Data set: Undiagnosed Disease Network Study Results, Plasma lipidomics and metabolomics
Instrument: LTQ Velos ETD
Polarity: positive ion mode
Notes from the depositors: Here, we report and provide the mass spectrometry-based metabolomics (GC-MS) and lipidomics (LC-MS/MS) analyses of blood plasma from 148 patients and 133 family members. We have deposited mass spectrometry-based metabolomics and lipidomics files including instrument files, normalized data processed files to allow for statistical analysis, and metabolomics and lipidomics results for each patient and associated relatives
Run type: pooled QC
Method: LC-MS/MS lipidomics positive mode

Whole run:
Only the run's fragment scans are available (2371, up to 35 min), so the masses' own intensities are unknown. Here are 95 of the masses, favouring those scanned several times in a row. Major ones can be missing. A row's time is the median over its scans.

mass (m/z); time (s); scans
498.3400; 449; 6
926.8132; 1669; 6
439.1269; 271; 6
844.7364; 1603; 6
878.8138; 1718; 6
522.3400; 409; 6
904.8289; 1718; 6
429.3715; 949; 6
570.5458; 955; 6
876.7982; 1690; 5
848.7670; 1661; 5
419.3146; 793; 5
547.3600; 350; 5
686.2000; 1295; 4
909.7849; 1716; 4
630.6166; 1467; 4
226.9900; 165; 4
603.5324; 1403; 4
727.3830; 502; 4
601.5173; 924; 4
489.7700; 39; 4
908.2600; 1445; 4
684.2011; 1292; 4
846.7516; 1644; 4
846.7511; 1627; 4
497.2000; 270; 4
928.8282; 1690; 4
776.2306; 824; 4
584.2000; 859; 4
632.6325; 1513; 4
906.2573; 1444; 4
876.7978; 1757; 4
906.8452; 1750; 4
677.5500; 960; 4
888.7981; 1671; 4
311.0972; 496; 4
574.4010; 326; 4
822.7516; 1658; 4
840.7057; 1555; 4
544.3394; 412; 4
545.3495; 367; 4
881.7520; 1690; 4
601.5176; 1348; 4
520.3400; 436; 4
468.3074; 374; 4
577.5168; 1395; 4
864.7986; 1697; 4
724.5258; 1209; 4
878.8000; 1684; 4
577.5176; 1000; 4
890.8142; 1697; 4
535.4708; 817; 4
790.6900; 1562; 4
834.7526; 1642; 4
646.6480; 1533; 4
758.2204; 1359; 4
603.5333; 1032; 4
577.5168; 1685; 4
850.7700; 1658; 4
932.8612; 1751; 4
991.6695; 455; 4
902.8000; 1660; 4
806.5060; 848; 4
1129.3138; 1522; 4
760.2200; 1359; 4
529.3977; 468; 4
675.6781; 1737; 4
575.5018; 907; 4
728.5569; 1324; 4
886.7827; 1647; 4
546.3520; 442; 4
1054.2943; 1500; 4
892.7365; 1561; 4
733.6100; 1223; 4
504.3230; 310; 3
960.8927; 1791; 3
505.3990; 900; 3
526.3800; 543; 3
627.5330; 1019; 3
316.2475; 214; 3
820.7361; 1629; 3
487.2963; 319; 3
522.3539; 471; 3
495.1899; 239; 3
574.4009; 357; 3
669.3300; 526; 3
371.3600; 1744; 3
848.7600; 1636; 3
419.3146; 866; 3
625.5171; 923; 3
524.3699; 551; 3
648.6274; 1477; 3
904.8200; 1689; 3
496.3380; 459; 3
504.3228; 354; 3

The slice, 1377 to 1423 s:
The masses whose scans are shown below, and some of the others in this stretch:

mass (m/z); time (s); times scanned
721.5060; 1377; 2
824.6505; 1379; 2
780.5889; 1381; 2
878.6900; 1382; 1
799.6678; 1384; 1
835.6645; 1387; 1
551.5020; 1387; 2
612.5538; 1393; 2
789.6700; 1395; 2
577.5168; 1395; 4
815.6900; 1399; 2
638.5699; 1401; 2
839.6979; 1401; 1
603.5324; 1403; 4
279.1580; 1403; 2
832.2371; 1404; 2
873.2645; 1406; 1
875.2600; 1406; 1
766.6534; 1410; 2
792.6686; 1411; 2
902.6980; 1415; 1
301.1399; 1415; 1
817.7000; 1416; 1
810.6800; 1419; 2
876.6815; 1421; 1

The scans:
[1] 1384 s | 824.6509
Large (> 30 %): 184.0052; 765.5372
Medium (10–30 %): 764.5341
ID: Best ion formula, uncertain: C48H91NO7P+. Much of the strong signal is not assigned to this ion.

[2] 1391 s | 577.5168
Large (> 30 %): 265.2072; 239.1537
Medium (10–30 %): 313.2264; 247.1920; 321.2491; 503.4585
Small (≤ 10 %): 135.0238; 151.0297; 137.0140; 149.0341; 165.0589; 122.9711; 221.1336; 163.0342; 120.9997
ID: Best ion formula, uncertain: C37H69O4+. A better scan would help confirm this. Much of the strong signal is not assigned to this ion.

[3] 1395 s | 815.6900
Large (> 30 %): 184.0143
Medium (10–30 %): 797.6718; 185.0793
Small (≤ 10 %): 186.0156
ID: Best ion formula, uncertain: C47H94N2O6P+. The selected precursor is its M+2 isotope peak.

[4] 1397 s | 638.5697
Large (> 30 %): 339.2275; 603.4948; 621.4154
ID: The ion is C39H76NO5+. A better scan would help confirm this. Much of the strong signal is not assigned to this ion.

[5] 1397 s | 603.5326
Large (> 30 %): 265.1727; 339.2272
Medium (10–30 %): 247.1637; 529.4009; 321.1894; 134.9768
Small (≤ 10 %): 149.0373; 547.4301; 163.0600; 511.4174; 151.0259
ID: The ion is C39H71O4+. A better scan would help confirm this. Much of the strong signal is not assigned to this ion.

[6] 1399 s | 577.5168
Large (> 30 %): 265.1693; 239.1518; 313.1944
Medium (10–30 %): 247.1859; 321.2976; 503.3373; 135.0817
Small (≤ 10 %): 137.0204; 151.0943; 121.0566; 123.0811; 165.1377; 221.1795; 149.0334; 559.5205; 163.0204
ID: The ion is C37H69O4+. A better scan would help confirm this. Much of the strong signal is not assigned to this ion.

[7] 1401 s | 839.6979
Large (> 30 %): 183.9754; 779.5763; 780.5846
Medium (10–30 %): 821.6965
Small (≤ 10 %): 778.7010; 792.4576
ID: The ion is C49H96N2O6P+. A better scan would help confirm this.

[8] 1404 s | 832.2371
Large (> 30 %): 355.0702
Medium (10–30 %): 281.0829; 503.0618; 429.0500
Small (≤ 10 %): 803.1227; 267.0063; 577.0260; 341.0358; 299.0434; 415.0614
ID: Likely siloxane background ion. A better scan would help confirm this. Estimated probability 0.93.

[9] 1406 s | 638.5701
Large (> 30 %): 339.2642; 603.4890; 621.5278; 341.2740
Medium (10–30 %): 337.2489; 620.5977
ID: Best ion formula, uncertain: C39H76NO5+. A better scan would help confirm this. Much of the strong signal is not assigned to this ion.

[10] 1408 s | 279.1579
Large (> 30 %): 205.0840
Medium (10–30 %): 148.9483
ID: The ion is C16H23O4+. A better scan would help confirm this.

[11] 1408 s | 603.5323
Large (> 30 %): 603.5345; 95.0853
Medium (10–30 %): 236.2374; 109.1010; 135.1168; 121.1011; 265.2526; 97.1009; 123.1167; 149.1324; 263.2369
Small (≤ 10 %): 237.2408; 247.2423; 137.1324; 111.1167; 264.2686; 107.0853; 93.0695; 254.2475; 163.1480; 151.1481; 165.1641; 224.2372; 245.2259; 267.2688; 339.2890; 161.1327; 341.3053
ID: Likely formula C39H72O5 ([M+H-H2O]+, ion C39H71O4+). Estimated probability 0.87. Class: Glycerolipids.
Peaks:
- 93.0695 C7H9+
- 95.0853 C7H11+
- 97.1009 C7H13+
- 107.0853 C8H11+
- 109.1010 C8H13+
- 111.1167 C8H15+
- 121.1011 C9H13+
- 123.1167 C9H15+
- 135.1168 C10H15+
- 137.1324 C10H17+
- 149.1324 C11H17+
- 151.1481 C11H19+
- 161.1327 C12H17+
- 163.1480 C12H19+
- 165.1641 C12H21+
- 245.2259 C18H29+
- 247.2423 C18H31+
- 263.2369 C18H31O+
- 265.2526 C18H33O+
- 267.2688 C18H35O+
- 339.2890 C21H39O3+
- 341.3053 C21H41O3+
- 603.5345 C39H71O4+ (precursor)

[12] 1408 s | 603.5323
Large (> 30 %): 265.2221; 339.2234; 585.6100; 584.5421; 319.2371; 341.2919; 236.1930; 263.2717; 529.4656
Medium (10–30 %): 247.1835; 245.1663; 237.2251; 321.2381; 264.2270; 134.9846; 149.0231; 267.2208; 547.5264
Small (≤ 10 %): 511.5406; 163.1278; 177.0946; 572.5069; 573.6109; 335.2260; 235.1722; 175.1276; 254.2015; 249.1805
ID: The ion is C39H71O4+. A better scan would help confirm this. Much of the strong signal is not assigned to this ion.

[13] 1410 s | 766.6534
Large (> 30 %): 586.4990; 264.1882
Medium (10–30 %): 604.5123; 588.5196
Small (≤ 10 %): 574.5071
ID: The ion is C46H88NO7+. A better scan would help confirm this.

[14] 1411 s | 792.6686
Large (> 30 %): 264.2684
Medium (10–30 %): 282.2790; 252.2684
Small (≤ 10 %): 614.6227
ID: Likely the lipid HexCer 42:2;O2 (C48H91NO8, [M+H-H2O]+). Estimated probability 0.82.
Peaks:
- 252.2684 C17H34N+
- 264.2684 C18H34N+
- 282.2790 C18H36NO+
- 614.6227 C42H80NO+

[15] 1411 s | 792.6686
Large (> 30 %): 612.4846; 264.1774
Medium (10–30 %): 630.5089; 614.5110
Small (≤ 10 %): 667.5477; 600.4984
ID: Likely the lipid HexCer 42:2;O2 (C48H91NO8, [M+H-H2O]+). A better scan would help confirm this. Estimated probability 0.76.
Peaks:
- 612.4846 C35H66NO7+
- 667.5477 C40H75O7+

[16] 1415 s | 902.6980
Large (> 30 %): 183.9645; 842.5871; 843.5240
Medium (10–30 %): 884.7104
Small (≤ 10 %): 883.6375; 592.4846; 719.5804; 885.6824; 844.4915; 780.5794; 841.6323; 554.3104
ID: Best ion formula, uncertain: C54H97NO7P+. A better scan would help confirm this.

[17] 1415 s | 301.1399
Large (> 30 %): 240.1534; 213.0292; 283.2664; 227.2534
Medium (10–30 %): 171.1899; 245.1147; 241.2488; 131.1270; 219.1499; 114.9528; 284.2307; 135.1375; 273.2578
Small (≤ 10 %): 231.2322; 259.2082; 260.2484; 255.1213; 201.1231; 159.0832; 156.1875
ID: The ion is C16H22NaO4+. Another ion of the same compound would help confirm this.

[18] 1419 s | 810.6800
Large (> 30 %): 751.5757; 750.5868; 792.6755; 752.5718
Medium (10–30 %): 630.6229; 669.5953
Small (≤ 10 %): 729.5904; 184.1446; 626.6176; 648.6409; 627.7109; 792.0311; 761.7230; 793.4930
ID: Best ion formula, uncertain: C48H92NO8+. A better scan would help confirm this. Much of the strong signal is not assigned to this ion.

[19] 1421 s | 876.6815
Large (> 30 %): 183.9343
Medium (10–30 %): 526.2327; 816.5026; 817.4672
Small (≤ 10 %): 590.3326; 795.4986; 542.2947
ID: Best ion formula, uncertain: C52H95NO7P+. A better scan would help confirm this. Much of the strong signal is not assigned to this ion.

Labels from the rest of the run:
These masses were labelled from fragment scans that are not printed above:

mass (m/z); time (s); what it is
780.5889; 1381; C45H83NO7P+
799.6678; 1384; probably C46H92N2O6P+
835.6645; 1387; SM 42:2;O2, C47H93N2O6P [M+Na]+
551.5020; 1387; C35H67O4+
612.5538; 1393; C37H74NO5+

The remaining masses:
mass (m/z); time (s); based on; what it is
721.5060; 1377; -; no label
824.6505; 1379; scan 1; tentatively C48H91NO7P+ (the spectrum may be mixed)
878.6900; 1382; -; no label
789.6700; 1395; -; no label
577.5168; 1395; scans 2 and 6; tentatively C37H69O4+ (the spectrum may be mixed)
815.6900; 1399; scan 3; perhaps an isotope peak of C47H94N2O6P+
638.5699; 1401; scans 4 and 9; probably C39H76NO5+ (the spectrum may be mixed)
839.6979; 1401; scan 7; probably C49H96N2O6P+
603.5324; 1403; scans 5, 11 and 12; probably C39H72O5 [M+H-H2O]+
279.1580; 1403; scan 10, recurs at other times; probably C16H23O4+ (perhaps background, or a peak's tail)
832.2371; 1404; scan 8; probably a siloxane background ion
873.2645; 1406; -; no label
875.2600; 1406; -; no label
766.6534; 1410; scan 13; probably C46H88NO7+
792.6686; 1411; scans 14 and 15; likely HexCer 42:2;O2, C48H91NO8 [M+H-H2O]+
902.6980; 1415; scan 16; tentatively C54H97NO7P+
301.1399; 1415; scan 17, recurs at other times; probably C16H22NaO4+ (perhaps background, or a peak's tail)
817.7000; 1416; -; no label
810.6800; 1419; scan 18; tentatively C48H92NO8+ (the spectrum may be mixed)
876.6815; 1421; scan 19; tentatively C52H95NO7P+ (the spectrum may be mixed)